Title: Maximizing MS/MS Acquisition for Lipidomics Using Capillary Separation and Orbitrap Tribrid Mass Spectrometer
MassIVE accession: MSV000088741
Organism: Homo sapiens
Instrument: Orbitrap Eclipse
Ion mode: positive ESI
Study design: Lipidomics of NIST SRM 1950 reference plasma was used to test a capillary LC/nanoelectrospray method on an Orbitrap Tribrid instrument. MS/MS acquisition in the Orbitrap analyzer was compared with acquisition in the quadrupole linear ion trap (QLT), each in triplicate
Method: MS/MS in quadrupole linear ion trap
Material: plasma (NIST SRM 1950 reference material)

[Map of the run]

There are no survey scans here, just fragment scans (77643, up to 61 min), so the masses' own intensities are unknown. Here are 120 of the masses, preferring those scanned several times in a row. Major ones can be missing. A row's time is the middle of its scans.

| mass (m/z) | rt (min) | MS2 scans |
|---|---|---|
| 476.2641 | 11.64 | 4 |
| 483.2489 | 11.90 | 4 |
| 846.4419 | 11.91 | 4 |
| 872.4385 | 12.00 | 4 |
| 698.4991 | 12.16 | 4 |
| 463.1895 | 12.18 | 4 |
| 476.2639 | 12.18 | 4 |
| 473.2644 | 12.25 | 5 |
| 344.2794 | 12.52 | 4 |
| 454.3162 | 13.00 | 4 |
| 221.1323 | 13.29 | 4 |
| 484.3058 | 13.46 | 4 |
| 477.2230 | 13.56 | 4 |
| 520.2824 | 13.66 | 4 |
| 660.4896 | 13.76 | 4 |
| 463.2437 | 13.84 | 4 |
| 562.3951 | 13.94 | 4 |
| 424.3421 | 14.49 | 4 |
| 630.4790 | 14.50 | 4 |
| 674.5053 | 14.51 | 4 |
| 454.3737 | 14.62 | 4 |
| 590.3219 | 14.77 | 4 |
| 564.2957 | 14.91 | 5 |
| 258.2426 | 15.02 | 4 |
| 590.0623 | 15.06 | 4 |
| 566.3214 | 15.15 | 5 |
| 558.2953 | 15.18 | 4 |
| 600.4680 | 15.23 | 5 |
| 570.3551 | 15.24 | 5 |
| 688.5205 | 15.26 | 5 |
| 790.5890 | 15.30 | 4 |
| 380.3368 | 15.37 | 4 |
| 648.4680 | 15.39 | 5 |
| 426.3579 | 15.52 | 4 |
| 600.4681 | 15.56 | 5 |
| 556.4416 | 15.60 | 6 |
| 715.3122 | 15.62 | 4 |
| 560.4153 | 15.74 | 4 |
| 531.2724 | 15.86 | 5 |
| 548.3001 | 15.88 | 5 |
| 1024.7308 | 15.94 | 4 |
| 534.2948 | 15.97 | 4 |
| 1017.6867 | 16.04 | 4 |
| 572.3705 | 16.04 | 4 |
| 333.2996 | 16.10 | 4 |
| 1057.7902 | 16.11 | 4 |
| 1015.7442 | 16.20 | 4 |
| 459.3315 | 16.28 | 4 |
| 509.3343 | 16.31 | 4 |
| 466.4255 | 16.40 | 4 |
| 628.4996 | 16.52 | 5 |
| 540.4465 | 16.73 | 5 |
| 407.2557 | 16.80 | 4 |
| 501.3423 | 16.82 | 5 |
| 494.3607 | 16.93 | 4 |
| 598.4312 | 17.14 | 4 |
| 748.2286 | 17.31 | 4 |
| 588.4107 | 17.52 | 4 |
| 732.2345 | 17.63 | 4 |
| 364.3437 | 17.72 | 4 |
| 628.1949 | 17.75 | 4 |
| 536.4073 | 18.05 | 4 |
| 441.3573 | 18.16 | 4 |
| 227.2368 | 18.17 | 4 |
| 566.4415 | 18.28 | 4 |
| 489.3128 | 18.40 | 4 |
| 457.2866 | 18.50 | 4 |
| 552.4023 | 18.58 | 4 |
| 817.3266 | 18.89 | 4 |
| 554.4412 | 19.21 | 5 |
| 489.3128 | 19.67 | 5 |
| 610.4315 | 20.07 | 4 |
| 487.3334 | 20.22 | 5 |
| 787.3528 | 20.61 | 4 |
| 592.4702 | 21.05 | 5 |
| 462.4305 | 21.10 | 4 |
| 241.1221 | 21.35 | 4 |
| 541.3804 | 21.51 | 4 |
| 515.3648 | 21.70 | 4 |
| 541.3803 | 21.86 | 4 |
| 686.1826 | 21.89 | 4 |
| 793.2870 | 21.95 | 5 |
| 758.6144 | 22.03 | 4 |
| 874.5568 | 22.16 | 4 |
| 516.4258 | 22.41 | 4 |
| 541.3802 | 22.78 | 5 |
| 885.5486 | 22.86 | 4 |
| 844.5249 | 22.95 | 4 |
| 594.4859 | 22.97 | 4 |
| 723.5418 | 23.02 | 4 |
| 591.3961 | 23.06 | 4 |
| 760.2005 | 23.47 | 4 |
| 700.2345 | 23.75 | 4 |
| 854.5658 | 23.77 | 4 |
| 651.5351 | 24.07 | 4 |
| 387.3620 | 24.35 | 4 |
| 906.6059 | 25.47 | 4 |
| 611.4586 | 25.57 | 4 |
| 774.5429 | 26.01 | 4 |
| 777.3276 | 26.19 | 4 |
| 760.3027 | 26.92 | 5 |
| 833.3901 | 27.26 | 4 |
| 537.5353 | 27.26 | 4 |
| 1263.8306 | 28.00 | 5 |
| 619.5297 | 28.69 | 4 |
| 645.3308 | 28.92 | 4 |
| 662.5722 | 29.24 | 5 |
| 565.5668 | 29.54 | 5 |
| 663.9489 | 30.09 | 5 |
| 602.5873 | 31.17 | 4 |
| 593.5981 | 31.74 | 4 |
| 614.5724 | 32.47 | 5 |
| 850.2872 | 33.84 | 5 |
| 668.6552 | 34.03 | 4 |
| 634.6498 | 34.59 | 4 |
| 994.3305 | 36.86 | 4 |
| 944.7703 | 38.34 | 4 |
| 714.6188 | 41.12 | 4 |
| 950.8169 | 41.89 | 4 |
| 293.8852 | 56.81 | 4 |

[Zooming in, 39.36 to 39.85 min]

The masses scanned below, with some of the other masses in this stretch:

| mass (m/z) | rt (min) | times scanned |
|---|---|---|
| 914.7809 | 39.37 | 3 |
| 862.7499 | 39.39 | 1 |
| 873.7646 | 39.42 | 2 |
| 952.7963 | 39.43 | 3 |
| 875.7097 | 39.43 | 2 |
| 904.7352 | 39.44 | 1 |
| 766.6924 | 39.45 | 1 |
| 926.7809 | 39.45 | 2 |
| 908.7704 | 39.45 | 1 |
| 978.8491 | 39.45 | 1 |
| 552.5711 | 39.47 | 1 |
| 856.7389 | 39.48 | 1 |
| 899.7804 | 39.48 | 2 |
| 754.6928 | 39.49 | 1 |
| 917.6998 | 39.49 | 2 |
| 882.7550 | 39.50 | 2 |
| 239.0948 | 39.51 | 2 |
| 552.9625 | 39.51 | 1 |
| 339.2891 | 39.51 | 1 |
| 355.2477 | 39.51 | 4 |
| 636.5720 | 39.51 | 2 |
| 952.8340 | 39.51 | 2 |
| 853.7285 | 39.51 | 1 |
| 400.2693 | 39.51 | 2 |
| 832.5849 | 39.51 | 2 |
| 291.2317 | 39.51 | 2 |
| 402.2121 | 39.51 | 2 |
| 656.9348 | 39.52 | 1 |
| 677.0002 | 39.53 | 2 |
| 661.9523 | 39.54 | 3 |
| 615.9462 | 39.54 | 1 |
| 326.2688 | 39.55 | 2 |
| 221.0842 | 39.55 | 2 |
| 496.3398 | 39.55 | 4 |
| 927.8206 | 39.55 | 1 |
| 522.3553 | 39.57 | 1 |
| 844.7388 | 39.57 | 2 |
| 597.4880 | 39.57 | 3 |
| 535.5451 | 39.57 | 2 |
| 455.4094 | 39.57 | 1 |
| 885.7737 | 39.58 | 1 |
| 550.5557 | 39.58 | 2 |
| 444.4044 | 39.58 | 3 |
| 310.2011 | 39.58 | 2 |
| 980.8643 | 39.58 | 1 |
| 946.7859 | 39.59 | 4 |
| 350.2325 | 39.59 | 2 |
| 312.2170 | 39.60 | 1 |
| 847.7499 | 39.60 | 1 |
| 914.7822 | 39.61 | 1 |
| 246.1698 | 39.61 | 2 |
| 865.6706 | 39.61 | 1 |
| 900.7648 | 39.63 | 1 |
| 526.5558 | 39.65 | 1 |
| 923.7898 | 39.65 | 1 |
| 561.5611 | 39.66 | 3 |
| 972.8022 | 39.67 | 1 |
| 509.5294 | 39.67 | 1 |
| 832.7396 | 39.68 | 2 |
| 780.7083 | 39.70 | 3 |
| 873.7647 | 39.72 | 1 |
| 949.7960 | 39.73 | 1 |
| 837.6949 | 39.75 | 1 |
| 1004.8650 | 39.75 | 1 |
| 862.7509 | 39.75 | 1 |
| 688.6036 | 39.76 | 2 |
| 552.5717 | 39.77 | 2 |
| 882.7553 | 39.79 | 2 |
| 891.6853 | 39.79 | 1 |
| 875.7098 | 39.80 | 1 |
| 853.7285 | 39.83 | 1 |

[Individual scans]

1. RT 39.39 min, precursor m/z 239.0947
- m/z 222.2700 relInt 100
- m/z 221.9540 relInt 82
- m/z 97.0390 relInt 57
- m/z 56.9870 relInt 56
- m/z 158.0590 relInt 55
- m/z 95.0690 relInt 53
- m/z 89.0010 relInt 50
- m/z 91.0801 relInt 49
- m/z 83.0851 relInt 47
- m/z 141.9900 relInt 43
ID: Unassigned.

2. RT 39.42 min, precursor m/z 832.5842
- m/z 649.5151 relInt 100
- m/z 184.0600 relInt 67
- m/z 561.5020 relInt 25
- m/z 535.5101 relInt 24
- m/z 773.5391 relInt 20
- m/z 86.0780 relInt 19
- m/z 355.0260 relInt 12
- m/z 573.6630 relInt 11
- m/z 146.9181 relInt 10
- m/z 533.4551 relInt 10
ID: Tentative composition C46H84NNaO8P+. This scan alone may not settle the call.

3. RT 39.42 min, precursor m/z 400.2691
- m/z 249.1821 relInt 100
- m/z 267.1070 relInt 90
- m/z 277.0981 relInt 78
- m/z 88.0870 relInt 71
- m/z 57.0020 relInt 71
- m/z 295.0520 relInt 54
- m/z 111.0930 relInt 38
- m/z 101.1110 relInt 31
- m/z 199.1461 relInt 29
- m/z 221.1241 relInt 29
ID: Tentative composition C21H38NO6+. Some main peaks are unassigned, so the spectrum may be mixed.

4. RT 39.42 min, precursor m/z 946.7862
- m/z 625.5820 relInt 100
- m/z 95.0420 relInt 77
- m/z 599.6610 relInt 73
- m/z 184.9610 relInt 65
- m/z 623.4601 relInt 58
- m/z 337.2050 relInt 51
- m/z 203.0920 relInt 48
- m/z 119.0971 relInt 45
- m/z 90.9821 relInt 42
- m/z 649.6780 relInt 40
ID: Tentative composition C61H104NO6+. Some main peaks are unassigned, so the spectrum may be mixed.

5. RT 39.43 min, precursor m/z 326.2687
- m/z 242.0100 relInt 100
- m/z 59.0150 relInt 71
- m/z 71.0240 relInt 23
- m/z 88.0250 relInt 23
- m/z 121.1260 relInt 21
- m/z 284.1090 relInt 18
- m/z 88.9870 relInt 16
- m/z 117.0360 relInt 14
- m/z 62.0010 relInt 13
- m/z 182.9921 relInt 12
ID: Tentative composition C19H36NO3+. Some main peaks are unassigned, so the spectrum may be mixed.

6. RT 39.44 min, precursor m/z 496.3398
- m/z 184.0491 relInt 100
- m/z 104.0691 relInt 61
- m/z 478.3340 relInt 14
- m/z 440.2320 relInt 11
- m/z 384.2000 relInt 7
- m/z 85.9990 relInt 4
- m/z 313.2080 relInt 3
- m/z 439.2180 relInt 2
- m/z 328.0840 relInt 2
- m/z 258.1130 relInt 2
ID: Tentative composition C24H51NO7P+. This scan alone may not settle the call.

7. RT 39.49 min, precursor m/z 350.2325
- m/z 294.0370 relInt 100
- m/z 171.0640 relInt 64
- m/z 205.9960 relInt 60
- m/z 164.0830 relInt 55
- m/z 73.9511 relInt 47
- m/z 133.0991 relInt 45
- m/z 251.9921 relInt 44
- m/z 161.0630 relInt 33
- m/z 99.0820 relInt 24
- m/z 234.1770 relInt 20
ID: Tentative composition C20H32NO4+. Some main peaks are unassigned, so the spectrum may be mixed.

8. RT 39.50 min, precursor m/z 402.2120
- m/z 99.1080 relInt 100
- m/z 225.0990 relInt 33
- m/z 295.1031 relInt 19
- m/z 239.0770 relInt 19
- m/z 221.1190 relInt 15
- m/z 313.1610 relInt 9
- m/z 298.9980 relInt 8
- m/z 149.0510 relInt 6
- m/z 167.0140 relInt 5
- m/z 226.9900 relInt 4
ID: Likely siloxane background ion. This scan alone may not settle the call.

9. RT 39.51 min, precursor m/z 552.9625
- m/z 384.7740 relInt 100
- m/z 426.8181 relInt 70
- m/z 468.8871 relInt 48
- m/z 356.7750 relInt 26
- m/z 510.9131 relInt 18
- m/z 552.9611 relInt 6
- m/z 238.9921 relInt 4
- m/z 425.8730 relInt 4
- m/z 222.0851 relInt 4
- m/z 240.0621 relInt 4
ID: Likely inorganic or metal-containing ion.

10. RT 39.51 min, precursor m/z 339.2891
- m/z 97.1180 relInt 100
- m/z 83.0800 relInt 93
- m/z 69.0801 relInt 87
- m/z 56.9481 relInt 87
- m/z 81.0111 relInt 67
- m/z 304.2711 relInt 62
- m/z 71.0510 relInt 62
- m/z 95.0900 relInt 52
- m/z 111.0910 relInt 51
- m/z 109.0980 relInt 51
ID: Not annotated.

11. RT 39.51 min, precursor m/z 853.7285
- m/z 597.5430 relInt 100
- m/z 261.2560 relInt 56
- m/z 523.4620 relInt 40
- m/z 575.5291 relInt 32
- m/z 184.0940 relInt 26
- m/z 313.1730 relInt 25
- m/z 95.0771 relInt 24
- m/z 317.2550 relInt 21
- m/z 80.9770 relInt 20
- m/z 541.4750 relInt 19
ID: Tentative composition C55H97O6+.

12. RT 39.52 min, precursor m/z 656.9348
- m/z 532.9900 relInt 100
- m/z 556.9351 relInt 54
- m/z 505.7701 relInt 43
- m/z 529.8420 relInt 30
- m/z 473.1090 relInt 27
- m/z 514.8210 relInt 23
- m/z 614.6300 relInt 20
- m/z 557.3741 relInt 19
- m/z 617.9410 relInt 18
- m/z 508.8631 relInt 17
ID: Likely inorganic or metal-containing ion.

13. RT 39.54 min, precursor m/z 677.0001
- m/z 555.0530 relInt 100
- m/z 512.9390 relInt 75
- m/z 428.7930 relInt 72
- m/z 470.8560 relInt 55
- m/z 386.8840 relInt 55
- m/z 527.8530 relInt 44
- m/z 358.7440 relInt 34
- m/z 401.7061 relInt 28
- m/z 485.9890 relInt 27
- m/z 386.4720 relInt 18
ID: Likely inorganic or metal-containing ion.

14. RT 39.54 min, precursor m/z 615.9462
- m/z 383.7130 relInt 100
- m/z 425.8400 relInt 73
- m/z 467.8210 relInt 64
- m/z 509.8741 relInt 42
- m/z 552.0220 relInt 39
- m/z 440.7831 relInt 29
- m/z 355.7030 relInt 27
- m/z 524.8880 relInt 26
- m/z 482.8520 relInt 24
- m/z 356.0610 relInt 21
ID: Likely inorganic or metal-containing ion.

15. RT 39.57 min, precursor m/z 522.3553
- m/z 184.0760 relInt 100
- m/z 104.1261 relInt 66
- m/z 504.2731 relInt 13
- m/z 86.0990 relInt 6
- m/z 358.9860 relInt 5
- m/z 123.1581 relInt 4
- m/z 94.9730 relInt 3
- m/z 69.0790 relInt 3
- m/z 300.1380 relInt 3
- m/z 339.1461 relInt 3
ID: Ion formula C26H53NO7P+; adduct and structure open. Likely class: Glycerophospholipids.

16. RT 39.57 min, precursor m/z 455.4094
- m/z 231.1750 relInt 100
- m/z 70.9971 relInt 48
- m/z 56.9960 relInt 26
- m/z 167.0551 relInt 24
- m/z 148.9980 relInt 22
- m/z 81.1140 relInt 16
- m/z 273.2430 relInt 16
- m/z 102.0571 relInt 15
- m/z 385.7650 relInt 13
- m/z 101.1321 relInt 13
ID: Not annotated.

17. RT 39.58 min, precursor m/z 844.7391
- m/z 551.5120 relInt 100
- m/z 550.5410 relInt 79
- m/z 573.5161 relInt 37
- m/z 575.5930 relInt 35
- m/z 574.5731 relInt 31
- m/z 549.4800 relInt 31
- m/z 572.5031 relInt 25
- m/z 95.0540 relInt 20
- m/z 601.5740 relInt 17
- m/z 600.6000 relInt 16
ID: Tentative composition C53H98NO6+.

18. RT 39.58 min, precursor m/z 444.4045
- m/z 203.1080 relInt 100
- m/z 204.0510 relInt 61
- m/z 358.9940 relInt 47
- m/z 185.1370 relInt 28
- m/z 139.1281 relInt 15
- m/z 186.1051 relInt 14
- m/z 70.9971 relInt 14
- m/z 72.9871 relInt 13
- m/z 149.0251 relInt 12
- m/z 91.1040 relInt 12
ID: Tentative composition C26H54NO4+. Some main peaks are unassigned, so the spectrum may be mixed.

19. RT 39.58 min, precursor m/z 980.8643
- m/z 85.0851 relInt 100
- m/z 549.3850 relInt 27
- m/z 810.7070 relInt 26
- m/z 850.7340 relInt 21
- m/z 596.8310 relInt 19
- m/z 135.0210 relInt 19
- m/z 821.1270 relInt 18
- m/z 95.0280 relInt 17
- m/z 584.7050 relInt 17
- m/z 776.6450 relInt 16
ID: Tentative composition C63H114NO6+.

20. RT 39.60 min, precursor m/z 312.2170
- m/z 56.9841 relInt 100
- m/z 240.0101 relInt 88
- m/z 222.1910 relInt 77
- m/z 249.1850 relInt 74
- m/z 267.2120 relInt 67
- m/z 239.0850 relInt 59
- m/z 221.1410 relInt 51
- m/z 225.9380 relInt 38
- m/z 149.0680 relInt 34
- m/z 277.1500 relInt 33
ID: Tentative composition C17H30NO4+. Some main peaks are unassigned, so the spectrum may be mixed.

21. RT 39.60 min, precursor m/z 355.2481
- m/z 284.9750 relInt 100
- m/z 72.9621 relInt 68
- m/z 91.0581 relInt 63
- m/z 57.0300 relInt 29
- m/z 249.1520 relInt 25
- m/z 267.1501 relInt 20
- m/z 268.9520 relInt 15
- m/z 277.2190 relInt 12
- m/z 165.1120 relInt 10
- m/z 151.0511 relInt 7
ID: Likely siloxane background ion. This scan alone may not settle the call.

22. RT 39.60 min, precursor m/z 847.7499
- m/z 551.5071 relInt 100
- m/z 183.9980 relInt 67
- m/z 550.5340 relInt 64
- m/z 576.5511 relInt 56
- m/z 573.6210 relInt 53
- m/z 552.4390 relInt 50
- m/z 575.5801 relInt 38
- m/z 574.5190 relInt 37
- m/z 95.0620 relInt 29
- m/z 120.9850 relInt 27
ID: Tentative composition C52H99N2O6+. This ion alone may not settle the call.

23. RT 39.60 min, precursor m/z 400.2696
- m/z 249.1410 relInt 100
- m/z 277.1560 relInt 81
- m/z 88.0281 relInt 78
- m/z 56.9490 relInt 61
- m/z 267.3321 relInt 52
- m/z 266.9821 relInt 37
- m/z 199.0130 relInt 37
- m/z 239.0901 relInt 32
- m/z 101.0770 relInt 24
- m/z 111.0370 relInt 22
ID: Tentative composition C21H38NO6+. Some main peaks are unassigned, so the spectrum may be mixed.

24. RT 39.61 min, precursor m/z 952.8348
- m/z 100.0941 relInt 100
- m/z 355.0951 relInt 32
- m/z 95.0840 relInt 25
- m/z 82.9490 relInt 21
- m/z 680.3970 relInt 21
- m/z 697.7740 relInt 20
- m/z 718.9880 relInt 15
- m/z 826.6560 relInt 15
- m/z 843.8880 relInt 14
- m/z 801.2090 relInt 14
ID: Tentative composition C61H110NO6+.

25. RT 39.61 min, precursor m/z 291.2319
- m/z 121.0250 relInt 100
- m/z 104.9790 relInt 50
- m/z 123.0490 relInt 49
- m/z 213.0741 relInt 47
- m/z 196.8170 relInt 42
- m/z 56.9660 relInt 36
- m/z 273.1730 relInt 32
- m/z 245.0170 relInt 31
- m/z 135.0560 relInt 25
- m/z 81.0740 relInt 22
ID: Tentative composition C19H31O2+. This scan alone may not settle the call. Some main peaks are unassigned, so the spectrum may be mixed.

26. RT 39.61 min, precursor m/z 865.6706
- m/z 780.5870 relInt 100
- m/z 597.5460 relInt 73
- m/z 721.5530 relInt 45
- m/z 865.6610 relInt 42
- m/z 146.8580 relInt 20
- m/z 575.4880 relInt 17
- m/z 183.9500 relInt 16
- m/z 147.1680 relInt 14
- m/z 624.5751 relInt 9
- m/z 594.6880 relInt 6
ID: Tentative composition C53H94KO6+. This ion alone may not settle the call.

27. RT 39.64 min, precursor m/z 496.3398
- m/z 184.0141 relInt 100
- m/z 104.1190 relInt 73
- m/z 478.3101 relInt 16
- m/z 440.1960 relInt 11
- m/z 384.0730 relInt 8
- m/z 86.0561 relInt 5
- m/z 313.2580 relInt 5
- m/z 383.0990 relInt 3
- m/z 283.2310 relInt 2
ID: Tentative composition C24H51NO7P+.

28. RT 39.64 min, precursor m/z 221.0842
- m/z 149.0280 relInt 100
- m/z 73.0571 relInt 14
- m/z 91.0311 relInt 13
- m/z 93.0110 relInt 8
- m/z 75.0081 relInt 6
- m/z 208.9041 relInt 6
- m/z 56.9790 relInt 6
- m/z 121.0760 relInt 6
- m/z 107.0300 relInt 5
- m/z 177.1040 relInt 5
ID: No confident match or formula.

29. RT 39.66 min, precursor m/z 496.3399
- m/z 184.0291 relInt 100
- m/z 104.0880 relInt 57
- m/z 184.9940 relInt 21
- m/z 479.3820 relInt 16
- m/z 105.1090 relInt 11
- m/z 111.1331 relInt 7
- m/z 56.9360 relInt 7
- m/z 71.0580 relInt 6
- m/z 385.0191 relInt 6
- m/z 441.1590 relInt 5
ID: Tentative composition C24H51NO7P+. This scan alone may not settle the call.

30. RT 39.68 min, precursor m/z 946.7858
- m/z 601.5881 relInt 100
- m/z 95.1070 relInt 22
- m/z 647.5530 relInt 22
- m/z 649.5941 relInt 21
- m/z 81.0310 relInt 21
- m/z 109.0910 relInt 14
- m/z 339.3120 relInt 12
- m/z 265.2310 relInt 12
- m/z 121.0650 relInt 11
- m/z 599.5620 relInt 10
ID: Tentative composition C61H104NO6+.

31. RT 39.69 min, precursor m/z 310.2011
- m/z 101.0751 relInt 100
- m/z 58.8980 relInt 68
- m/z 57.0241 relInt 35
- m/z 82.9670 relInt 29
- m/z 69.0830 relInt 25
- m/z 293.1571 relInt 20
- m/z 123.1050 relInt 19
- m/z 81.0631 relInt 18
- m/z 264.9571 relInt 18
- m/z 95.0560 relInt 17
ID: Tentative composition C17H28NO4+. Some main peaks are unassigned, so the spectrum may be mixed.

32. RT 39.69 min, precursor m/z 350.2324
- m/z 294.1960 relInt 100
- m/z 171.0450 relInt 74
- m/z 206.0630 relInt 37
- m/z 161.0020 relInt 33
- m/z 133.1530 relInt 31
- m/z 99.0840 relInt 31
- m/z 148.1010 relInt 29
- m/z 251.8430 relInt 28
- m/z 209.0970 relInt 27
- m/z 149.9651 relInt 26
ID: Tentative composition C20H32NO4+. Some main peaks are unassigned, so the spectrum may be mixed.

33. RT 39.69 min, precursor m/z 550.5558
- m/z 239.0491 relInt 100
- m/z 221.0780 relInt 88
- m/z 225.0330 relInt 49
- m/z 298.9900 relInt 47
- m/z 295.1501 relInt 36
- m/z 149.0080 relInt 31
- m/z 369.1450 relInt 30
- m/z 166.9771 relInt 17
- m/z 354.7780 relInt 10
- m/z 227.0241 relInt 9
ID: Tentative composition C36H72NO2+.

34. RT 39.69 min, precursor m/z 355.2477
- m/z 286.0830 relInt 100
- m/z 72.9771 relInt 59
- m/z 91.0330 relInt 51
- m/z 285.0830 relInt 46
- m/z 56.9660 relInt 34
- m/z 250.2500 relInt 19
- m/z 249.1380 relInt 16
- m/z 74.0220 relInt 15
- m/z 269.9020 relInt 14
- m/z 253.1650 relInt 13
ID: Likely siloxane background ion. This scan alone may not settle the call.

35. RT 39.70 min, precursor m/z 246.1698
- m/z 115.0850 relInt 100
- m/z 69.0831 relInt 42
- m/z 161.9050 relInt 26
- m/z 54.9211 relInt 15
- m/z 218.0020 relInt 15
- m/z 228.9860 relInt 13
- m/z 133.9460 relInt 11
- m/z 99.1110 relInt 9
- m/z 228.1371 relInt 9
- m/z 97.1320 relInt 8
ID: Tentative composition C12H24NO4+.

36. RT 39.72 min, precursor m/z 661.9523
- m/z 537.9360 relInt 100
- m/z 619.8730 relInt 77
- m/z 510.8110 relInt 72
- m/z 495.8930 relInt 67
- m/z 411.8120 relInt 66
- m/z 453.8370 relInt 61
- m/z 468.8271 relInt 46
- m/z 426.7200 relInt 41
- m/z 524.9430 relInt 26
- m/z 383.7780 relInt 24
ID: Likely inorganic or metal-containing ion.

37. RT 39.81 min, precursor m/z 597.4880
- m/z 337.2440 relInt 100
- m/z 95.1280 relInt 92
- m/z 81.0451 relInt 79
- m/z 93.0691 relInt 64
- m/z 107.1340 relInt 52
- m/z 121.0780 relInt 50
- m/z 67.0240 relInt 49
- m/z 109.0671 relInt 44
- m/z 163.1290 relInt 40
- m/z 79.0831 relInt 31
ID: Tentative composition C39H65O4+. Some main peaks are unassigned, so the spectrum may be mixed.

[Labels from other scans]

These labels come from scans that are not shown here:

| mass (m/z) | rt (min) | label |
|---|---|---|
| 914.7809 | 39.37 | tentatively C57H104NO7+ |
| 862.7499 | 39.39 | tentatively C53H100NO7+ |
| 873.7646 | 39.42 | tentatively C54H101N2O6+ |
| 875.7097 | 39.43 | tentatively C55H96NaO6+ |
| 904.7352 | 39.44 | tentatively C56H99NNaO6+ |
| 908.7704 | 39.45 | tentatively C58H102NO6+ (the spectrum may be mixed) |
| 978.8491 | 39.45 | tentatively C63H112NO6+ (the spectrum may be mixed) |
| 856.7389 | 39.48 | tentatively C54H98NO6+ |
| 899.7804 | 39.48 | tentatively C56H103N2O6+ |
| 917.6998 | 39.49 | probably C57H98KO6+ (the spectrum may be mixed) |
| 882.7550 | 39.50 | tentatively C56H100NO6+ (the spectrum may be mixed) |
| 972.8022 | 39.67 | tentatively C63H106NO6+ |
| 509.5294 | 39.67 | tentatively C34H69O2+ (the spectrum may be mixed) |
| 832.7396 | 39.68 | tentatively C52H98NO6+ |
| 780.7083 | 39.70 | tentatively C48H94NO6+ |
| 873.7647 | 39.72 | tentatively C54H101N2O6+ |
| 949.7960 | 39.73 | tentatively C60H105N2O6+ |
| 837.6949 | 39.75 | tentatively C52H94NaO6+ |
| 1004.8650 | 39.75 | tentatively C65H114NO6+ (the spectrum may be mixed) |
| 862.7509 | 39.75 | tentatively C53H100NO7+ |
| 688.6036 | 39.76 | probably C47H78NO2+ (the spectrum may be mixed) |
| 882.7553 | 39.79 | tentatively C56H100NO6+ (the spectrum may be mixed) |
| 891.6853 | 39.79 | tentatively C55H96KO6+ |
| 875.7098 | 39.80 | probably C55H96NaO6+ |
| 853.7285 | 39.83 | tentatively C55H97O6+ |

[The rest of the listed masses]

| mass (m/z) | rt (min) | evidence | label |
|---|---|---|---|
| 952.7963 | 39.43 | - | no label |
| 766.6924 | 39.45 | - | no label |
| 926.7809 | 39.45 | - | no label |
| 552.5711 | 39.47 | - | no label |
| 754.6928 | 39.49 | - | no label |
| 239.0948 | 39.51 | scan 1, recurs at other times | no label (perhaps background, or a peak's tail) |
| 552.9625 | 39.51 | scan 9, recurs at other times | probably an inorganic or metal-containing ion (perhaps background, or a peak's tail) |
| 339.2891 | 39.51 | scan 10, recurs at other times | no label (perhaps background, or a peak's tail) |
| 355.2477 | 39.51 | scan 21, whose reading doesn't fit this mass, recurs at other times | no label (perhaps background, or a peak's tail) |
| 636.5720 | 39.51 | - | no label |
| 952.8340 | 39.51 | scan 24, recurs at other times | tentatively C61H110NO6+ (perhaps background, or a peak's tail) |
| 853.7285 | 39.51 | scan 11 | tentatively C55H97O6+ |
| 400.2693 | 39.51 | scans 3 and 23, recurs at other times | tentatively C21H38NO6+ (the spectrum may be mixed) (perhaps background, or a peak's tail) |
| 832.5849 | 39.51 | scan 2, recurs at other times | tentatively C46H84NNaO8P+ (perhaps background, or a peak's tail) |
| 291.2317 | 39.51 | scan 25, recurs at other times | tentatively C19H31O2+ (the spectrum may be mixed) (perhaps background, or a peak's tail) |
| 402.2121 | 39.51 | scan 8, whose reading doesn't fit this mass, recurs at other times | no label (perhaps background, or a peak's tail) |
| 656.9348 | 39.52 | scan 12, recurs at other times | probably an inorganic or metal-containing ion (perhaps background, or a peak's tail) |
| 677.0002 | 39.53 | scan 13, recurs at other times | probably an inorganic or metal-containing ion (perhaps background, or a peak's tail) |
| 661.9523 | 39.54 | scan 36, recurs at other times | probably an inorganic or metal-containing ion (perhaps background, or a peak's tail) |
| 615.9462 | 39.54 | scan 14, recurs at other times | probably an inorganic or metal-containing ion (perhaps background, or a peak's tail) |
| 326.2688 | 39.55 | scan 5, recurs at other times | tentatively C19H36NO3+ (the spectrum may be mixed) (perhaps background, or a peak's tail) |
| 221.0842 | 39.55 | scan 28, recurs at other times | no label (perhaps background, or a peak's tail) |
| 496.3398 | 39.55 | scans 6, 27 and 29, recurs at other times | tentatively C24H51NO7P+ (perhaps background, or a peak's tail) |
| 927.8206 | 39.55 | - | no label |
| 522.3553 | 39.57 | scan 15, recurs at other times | C26H53NO7P+ (perhaps background, or a peak's tail) |
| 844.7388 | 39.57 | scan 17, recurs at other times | tentatively C53H98NO6+ (perhaps background, or a peak's tail) |
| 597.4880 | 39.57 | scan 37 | tentatively C39H65O4+ (the spectrum may be mixed) |
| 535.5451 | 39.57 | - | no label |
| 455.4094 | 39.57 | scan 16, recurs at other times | no label (perhaps background, or a peak's tail) |
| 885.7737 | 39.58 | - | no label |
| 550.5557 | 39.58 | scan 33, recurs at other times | tentatively C36H72NO2+ (perhaps background, or a peak's tail) |
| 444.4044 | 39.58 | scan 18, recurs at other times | tentatively C26H54NO4+ (the spectrum may be mixed) (perhaps background, or a peak's tail) |
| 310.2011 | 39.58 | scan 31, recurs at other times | tentatively C17H28NO4+ (the spectrum may be mixed) (perhaps background, or a peak's tail) |
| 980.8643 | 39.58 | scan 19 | tentatively C63H114NO6+ |
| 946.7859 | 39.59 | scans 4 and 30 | tentatively C61H104NO6+ (the spectrum may be mixed) |
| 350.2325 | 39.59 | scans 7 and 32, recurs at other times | tentatively C20H32NO4+ (the spectrum may be mixed) (perhaps background, or a peak's tail) |
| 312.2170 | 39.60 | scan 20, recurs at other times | tentatively C17H30NO4+ (the spectrum may be mixed) (perhaps background, or a peak's tail) |
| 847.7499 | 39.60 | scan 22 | tentatively C52H99N2O6+ |
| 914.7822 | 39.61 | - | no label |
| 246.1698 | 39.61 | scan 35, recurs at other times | tentatively C12H24NO4+ (perhaps background, or a peak's tail) |
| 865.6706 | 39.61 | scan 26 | tentatively C53H94KO6+ |
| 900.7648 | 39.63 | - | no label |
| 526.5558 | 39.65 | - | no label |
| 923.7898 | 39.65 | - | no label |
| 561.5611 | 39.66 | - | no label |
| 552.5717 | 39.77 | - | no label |